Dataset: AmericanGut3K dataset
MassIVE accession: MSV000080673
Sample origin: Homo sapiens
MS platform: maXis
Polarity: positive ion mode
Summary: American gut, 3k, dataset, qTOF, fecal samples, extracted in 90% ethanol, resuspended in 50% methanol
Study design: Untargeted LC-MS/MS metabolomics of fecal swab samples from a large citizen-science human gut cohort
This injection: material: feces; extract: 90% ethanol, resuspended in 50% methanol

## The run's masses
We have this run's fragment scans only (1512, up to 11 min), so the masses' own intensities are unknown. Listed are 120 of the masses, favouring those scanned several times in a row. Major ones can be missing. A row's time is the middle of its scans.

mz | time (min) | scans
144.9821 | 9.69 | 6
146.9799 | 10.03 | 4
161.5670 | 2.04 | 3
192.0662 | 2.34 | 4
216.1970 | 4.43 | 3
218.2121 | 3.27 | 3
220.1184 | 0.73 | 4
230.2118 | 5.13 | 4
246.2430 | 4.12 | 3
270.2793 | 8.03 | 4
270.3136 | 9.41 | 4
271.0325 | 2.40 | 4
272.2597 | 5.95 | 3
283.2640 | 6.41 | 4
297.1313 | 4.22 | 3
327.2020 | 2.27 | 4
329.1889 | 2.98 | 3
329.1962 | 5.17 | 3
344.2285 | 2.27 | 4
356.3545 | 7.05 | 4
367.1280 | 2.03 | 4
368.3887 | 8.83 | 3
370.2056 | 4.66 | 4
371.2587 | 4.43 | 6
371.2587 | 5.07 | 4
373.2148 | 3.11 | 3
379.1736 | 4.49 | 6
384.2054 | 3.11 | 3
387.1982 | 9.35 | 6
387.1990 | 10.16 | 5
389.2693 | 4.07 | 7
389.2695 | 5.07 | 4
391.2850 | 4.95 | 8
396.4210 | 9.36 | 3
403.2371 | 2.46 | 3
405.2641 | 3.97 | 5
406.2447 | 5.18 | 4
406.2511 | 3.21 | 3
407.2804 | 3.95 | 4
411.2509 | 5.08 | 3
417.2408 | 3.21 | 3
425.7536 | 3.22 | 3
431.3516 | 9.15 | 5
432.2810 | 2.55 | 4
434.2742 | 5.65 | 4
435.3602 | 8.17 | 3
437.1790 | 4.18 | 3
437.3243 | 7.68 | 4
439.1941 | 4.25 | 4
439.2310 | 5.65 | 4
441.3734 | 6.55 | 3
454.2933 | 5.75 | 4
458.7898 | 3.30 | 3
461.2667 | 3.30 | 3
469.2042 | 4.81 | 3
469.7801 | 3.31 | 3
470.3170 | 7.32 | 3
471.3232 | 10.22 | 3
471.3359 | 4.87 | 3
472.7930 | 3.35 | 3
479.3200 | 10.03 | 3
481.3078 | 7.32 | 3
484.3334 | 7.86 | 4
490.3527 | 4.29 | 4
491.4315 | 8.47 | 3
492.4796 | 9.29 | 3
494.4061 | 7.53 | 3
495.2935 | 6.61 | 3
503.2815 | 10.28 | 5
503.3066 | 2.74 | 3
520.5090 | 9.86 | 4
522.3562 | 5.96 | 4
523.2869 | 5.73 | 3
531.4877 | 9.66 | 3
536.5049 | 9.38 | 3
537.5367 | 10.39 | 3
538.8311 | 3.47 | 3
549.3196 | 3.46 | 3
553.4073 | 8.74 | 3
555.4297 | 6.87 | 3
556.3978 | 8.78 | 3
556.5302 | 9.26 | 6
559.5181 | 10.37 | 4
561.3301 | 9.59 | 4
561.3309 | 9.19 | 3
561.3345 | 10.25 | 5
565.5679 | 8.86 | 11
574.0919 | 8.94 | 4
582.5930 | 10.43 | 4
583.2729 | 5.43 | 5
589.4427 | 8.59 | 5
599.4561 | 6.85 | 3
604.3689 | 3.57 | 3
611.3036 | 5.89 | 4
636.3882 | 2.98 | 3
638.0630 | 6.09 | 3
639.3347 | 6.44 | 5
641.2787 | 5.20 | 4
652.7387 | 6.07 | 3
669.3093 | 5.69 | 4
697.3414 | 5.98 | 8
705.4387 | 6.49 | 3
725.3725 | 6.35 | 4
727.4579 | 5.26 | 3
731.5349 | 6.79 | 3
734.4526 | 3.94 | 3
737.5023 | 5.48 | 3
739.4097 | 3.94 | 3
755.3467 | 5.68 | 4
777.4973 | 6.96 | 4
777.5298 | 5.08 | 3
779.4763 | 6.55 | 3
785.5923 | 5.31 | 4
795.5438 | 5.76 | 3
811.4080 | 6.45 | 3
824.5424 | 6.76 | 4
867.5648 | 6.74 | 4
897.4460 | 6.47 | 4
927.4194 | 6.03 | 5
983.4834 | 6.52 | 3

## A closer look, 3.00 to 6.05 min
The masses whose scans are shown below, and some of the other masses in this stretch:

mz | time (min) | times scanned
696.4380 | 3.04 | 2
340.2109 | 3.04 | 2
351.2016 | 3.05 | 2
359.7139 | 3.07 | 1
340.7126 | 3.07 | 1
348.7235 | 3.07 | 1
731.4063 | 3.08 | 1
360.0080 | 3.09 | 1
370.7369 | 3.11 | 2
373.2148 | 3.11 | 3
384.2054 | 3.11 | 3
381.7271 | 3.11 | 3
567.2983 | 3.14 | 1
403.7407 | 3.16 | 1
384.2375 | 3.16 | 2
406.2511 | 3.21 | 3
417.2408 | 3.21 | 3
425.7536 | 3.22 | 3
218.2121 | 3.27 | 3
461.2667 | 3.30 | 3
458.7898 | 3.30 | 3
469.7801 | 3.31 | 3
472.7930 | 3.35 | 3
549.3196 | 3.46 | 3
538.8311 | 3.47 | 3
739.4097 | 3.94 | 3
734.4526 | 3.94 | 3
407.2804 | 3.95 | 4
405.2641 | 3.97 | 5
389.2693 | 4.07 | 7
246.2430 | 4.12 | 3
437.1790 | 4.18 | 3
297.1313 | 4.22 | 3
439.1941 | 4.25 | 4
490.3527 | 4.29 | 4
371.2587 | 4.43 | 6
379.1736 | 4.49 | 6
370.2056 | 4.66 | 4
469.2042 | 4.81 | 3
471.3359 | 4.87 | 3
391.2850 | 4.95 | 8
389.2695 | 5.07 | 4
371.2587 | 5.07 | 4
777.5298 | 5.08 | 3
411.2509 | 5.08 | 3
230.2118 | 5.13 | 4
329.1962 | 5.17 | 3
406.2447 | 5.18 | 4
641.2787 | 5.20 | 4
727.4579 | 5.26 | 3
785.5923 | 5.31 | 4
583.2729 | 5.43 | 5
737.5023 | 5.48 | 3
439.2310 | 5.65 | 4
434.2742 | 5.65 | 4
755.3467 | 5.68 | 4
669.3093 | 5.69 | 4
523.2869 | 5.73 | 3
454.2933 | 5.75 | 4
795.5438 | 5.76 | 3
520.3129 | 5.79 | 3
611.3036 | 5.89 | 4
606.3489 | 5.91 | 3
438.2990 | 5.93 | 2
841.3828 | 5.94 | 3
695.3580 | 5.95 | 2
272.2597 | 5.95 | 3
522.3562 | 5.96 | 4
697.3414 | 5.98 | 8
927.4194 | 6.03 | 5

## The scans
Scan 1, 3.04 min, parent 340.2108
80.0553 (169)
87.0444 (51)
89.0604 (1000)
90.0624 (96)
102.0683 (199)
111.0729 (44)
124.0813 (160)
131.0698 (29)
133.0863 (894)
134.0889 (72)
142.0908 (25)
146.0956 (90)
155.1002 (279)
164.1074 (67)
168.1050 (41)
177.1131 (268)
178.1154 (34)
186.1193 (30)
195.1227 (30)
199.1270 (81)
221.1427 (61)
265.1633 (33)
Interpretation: Fragments with one fitting formula: 133.0863 C6H13O3+, 89.0604 C4H9O2+, 87.0444 C4H7O2+. Formula candidates: C18H30NO5+ 0.27.

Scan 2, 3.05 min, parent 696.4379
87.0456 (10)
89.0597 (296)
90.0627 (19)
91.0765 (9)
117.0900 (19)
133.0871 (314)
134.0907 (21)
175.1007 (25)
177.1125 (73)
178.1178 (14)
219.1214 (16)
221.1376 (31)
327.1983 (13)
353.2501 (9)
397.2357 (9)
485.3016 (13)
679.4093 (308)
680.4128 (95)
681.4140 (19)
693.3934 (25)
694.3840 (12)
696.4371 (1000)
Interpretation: Likely HO-PEG15-OH, OCCOCCOCCOCCOCCOCCOCCOCCOCCOCCOCCOCCOCCOCCOCCO (C30H62O16, [M+NH4]+). This scan alone may not settle the call.
Candidates for C30H62O16 [M+NH4]+, with the chance of each:
HO-PEG15-OH, OCCOCCOCCOCCOCCOCCOCCOCCOCCOCCOCCOCCOCCOCCOCCO: 0.80
something else: 0.20
Annotated peaks:
89.0597: C4H9O2+ (piece *CCOCCO)
133.0871: C6H13O3+ (piece *CCOCCOCCO)
177.1125: C8H17O4+ (piece *CCOCCOCCOCCO)
679.4093: C30H63O16+ loss of NH3
696.4371: C30H66NO16+ (precursor)

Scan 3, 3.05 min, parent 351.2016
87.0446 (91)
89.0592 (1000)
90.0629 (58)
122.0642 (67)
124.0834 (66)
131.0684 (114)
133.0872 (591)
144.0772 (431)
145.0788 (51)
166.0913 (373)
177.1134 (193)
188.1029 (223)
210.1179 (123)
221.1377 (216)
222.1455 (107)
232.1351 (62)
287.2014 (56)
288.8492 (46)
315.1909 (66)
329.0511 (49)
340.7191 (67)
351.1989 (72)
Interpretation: C16H31O8+; most likely C16H30O8 as [M+H]+. No structure assigned. This scan alone may not settle the call.
Annotated peaks:
87.0446: C4H7O2+
89.0592: C4H9O2+
133.0872: C6H13O3+
177.1134: C8H17O4+ loss of C8H14O4
351.1989: C16H31O8+ (precursor)

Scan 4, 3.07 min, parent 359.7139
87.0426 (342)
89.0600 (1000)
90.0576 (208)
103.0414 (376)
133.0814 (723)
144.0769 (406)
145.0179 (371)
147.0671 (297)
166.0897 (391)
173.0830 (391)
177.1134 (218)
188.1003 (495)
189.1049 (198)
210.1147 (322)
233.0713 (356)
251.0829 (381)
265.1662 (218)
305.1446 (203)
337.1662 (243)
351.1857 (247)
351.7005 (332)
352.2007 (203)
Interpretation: Fragments with one fitting formula: 144.0769 C5H10N3O2+, 89.0600 C4H9O2+.

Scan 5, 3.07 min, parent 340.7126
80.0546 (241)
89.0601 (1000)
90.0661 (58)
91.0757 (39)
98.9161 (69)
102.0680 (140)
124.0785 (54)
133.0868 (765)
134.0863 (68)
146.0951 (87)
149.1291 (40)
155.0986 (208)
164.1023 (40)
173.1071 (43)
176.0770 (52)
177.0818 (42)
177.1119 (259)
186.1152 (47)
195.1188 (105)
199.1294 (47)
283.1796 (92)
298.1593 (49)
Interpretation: Fragments with one fitting formula: 133.0868 C6H13O3+, 89.0601 C4H9O2+.

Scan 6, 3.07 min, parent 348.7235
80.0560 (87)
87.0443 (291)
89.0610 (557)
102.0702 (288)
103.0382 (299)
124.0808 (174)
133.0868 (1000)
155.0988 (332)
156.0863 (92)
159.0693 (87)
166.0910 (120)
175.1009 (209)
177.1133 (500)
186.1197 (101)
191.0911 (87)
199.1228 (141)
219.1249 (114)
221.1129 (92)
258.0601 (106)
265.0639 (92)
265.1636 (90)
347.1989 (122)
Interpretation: Fragments with one fitting formula: 133.0868 C6H13O3+, 87.0443 C4H7O2+.

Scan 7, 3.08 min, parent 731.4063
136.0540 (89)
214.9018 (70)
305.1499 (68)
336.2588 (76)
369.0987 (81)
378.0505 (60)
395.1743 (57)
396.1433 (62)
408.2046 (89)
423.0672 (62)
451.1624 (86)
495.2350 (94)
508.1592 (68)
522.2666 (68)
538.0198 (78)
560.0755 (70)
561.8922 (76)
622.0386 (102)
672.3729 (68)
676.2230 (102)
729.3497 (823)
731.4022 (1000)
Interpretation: Ion formula probably C31H64NaO17+. Another ion of the same compound would help confirm this.

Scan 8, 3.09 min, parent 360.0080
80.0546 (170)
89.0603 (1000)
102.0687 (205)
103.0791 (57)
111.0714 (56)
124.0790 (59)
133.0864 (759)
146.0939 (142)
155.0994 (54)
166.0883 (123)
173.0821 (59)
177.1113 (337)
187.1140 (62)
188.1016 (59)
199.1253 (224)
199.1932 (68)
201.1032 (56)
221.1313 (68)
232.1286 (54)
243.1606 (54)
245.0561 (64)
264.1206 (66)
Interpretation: Fragments with one fitting formula: 133.0864 C6H13O3+, 89.0603 C4H9O2+.

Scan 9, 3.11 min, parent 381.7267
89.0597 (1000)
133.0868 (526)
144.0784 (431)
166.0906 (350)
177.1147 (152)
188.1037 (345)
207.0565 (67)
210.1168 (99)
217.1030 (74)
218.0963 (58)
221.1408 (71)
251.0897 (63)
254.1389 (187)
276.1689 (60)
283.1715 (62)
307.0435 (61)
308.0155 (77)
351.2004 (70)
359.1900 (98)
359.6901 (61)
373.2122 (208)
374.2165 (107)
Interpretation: Fragments with one fitting formula: 133.0868 C6H13O3+, 89.0597 C4H9O2+.

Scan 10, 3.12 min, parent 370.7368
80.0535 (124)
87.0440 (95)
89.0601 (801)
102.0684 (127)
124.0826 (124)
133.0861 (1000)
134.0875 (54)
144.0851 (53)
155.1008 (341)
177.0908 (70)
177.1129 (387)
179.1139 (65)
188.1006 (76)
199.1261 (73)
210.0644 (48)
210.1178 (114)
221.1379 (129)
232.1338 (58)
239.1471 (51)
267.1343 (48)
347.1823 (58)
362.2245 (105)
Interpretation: Fragments with one fitting formula: 89.0601 C4H9O2+, 87.0440 C4H7O2+.

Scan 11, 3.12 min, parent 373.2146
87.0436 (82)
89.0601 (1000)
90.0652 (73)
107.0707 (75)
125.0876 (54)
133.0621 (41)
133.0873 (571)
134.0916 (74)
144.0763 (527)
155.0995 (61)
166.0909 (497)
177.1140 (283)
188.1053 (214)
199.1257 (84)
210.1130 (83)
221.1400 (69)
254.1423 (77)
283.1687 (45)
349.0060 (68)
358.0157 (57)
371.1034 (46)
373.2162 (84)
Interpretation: Reads as magnesium adduct ion (MgC11H33N4O8+).

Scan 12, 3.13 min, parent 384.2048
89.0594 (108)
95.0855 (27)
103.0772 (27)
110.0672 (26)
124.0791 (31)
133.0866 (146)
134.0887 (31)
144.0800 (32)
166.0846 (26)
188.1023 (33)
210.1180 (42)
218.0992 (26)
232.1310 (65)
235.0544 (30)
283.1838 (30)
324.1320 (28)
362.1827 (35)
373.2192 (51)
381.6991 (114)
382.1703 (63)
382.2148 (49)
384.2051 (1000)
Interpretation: Fragments with one fitting formula: 133.0866 C6H13O3+, 95.0855 C7H11+, 89.0594 C4H9O2+.

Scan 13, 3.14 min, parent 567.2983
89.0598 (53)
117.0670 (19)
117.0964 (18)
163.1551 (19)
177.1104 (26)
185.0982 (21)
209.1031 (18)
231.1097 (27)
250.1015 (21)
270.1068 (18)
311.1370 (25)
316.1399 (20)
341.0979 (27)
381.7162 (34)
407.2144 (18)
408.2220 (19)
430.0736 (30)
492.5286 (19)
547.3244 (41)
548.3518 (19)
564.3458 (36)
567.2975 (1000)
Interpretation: Ion formula probably C24H48NaO13+. Another ion of the same compound would help confirm this.

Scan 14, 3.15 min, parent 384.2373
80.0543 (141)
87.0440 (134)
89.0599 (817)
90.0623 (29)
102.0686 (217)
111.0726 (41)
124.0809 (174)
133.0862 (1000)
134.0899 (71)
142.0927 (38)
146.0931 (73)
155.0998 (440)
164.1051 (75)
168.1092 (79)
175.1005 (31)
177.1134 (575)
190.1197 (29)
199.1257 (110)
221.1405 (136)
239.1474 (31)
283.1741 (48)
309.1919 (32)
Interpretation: Ion formula probably C20H34NO6+. This scan alone may not settle the call.
Annotated peaks:
87.0440: C4H7O2+
89.0599: C4H9O2+
133.0862: C6H13O3+
177.1134: C8H17O4+
221.1405: C13H19NO2+•

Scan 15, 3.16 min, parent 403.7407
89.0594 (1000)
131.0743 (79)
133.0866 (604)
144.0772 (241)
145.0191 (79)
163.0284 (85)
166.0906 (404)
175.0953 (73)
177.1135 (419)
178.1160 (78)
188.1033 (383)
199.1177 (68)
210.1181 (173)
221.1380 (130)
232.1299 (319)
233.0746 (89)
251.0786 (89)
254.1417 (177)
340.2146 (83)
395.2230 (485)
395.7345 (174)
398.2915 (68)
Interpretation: Fragments with one fitting formula: 133.0866 C6H13O3+, 89.0594 C4H9O2+.

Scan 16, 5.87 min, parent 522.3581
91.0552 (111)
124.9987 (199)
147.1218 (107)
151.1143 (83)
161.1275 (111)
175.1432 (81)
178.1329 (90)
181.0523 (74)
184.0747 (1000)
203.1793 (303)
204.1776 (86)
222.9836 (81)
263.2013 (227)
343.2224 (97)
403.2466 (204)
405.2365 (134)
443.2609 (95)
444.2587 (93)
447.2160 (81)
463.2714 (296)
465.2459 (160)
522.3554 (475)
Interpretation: Composition C26H53NO7P+; not identified further. This scan alone may not settle the call.
Annotated peaks:
91.0552: C7H7+
184.0747: C5H15NO4P+
203.1793: C15H23+
263.2013: C17H27O2+
522.3554: C26H53NO7P+ (precursor)

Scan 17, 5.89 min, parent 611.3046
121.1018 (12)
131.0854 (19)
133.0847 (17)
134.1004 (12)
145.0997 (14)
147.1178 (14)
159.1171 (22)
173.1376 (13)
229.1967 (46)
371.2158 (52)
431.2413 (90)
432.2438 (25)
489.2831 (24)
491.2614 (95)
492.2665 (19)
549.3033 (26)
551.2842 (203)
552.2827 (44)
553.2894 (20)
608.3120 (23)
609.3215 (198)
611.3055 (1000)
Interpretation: Ion formula probably C29H48NaO12+. This scan alone may not settle the call.
Annotated peaks:
121.1018: C9H13+
131.0854: C10H11+
147.1178: C11H15+
159.1171: C12H15+
229.1967: C17H25+
431.2413: C23H36NaO6+ loss of C6H12O6
489.2831: C26H42NaO7+ loss of C3H6O5
491.2614: C25H40NaO8+ loss of C4H8O4
549.3033: C28H46NaO9+ loss of CH2O3
551.2842: C27H44NaO10+ loss of C2H4O2
611.3055: C29H48NaO12+ (precursor)

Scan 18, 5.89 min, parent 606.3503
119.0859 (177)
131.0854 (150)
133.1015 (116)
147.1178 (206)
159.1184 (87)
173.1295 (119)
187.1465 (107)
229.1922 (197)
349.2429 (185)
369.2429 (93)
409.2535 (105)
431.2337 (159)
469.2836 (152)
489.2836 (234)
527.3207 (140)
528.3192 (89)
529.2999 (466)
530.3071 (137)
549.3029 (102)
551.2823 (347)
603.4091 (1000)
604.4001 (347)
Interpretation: Ion formula probably C29H52NO12+. This scan alone may not settle the call.

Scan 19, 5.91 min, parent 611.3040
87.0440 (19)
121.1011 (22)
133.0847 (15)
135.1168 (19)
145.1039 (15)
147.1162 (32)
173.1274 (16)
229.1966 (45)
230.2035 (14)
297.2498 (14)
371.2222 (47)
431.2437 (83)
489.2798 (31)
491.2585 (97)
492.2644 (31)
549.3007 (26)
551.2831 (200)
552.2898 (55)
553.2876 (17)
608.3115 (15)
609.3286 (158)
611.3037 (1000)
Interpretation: Ion formula probably C29H48NaO12+. This scan alone may not settle the call.

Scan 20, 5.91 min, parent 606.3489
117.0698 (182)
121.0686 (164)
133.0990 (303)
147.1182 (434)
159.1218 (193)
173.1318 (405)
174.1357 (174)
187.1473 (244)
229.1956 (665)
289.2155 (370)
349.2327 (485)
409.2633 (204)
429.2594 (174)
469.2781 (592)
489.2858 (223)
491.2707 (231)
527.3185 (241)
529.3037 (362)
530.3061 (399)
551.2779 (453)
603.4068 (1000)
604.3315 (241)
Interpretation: Ion formula probably C29H52NO12+. This scan alone may not settle the call.

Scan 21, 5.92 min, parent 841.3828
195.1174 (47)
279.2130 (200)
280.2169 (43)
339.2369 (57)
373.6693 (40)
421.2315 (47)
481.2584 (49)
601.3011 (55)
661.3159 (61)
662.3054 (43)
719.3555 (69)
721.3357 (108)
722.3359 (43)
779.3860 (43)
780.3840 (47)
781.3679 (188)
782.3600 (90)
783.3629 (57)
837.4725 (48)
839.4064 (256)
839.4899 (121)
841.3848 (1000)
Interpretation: Ion formula probably C41H54N8NaO10+. This scan alone may not settle the call.
Annotated peaks:
195.1174: C15H15+
722.3359: C35H49N5NaO10+ loss of C6H5N3
779.3860: C40H52N8NaO7+ loss of CH2O3
782.3600: C40H51N6NaO9+•
841.3848: C41H54N8NaO10+ (precursor)

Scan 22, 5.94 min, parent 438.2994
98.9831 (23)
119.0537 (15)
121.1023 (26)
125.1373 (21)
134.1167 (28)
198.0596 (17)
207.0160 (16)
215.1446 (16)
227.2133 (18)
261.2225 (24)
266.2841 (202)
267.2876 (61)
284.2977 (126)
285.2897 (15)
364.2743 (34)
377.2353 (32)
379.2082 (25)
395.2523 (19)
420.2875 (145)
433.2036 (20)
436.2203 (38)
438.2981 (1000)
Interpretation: C21H45NO6P+; most likely C21H44NO6P as [M+H]+. No structure assigned.
Annotated peaks:
121.1023: C9H13+
215.1446: C15H19O+
261.2225: C18H29O+
266.2841: C18H36N+ loss of C3H9O6P
420.2875: C21H43NO5P+ loss of H2O
438.2981: C21H45NO6P+ (precursor)

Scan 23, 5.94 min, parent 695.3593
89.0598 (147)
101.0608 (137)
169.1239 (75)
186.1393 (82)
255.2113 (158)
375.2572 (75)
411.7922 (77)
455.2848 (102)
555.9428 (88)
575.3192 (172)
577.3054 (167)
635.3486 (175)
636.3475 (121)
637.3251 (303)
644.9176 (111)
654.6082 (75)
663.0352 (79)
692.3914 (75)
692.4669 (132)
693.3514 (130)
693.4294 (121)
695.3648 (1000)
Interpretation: Ion formula probably C34H56NaO13+. This scan alone may not settle the call.

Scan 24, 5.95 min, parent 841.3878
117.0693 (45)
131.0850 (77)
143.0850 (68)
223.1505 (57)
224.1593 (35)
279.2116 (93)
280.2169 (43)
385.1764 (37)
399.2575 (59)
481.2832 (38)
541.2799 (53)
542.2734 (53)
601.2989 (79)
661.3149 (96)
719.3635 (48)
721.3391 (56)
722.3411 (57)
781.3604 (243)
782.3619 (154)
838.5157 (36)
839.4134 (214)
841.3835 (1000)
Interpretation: Ion formula probably C41H54N8NaO10+. This scan alone may not settle the call.
Annotated peaks:
117.0693: C9H9+
131.0850: C10H11+
143.0850: C11H11+
224.1593: C7H19N7Na+
279.2116: C21H27+
721.3391: C40H45N6O7+
782.3619: C40H51N6NaO9+•
841.3835: C41H54N8NaO10+ (precursor)

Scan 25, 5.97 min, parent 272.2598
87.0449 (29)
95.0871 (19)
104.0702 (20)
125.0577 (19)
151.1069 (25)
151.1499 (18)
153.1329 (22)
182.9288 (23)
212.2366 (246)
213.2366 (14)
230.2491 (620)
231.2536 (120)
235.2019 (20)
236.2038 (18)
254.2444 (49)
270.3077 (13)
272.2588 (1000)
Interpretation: Composition C16H34NO2+; not identified further. This scan alone may not settle the call.
Annotated peaks:
87.0449: C4H7O2+ loss of C12H27N
230.2491: C14H32NO+ loss of C2H2O
272.2588: C16H34NO2+ (precursor)

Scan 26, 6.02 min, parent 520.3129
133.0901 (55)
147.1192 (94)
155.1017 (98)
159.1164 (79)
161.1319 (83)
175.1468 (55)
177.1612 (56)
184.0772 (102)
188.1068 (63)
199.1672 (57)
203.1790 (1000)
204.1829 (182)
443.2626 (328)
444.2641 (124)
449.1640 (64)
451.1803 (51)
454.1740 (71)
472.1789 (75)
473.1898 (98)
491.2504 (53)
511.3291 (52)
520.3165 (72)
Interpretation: Composition C25H46NO10+; not identified further. This scan alone may not settle the call.
Annotated peaks:
159.1164: C12H15+
184.0772: C12H10NO+
188.1068: C12H14NO+
203.1790: C15H23+
520.3165: C25H46NO10+ (precursor)

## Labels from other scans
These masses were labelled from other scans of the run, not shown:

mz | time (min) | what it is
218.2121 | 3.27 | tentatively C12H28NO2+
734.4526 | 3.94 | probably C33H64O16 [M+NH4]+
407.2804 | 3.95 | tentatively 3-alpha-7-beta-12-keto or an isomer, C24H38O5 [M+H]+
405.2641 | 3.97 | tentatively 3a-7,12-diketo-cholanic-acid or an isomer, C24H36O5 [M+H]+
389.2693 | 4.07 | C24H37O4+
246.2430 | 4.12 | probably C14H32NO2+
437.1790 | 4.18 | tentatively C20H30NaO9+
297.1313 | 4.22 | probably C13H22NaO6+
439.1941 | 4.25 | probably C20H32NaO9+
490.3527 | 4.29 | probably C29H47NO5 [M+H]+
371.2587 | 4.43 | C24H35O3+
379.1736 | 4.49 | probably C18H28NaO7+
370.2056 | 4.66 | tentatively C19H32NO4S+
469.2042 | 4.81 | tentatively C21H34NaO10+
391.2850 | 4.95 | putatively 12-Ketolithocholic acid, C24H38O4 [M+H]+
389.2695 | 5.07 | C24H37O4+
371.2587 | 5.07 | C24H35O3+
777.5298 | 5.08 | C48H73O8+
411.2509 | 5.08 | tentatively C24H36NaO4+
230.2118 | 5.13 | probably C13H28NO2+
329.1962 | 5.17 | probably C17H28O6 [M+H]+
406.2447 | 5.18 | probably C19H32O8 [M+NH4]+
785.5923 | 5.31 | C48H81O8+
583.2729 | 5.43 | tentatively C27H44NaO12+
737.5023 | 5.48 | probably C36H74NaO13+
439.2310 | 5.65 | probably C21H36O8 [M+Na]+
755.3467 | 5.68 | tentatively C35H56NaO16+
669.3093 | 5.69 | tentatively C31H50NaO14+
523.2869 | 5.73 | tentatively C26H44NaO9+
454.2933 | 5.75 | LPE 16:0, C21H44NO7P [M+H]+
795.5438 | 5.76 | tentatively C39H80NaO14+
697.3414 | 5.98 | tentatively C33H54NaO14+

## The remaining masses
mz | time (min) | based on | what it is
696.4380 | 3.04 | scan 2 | likely HO-PEG15-OH, C30H62O16 [M+NH4]+, usually a lab contaminant
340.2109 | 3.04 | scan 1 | unlabelled
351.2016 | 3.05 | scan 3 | probably C16H30O8 [M+H]+, in a PEG-type series, so probably a contaminant
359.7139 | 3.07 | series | probably an ethoxylated polymer, in a series with steps of C2H4O
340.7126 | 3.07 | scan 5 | unlabelled
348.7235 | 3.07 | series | probably an ethoxylated polymer, in a series with steps of C2H4O
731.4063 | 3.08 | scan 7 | tentatively C31H64NaO17+
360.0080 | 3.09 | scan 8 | unlabelled
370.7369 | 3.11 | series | probably an ethoxylated polymer, in a series with steps of C2H4O
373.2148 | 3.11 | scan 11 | probably a magnesium adduct ion, in a PEG-type series, so probably a contaminant
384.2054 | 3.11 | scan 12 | unlabelled
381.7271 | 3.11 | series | probably an ethoxylated polymer, in a series with steps of C2H4O
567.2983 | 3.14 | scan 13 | tentatively C24H48NaO13+
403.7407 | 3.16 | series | probably an ethoxylated polymer, in a series with steps of C2H4O
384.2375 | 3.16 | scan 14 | tentatively C20H34NO6+
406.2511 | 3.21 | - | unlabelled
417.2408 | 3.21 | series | probably an ethoxylated polymer, in a series with steps of C2H4O
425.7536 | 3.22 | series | probably an ethoxylated polymer, in a series with steps of C2H4O
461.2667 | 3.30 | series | probably an ethoxylated polymer, in a series with steps of C2H4O
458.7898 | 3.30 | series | probably an ethoxylated polymer, in a series with steps of C2H4O
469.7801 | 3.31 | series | probably an ethoxylated polymer, in a series with steps of C2H4O
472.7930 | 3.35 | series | probably an ethoxylated polymer, in a series with steps of C2H4O
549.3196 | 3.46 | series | probably an ethoxylated polymer, in a series with steps of C2H4O
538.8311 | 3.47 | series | probably an ethoxylated polymer, in a series with steps of C2H4O
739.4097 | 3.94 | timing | probably [M+Na]+ of the molecule that gives 734.4526 (C33H64O16)
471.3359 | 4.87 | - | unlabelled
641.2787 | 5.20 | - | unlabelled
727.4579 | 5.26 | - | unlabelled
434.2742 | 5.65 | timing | probably [M+NH4]+ of the molecule that gives 439.2310 (C21H36O8)
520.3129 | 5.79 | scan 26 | probably C25H46NO10+
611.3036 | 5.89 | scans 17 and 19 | tentatively C29H48NaO12+
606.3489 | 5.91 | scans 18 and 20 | tentatively C29H52NO12+
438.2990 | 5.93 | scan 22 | probably C21H44NO6P [M+H]+
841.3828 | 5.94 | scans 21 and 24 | tentatively C41H54N8NaO10+
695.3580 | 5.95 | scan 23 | tentatively C34H56NaO13+
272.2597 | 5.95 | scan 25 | probably C16H34NO2+
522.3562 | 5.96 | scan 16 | probably C26H53NO7P+
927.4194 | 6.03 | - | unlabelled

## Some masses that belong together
- At 3.94 min, 2 masses probably come from one molecule, C33H64O16: 734.4526 [M+NH4]+ and 739.4097 [M+Na]+.
- At 5.65 min, 2 masses probably come from one molecule, C21H36O8: 439.2310 [M+Na]+ and 434.2742 [M+NH4]+.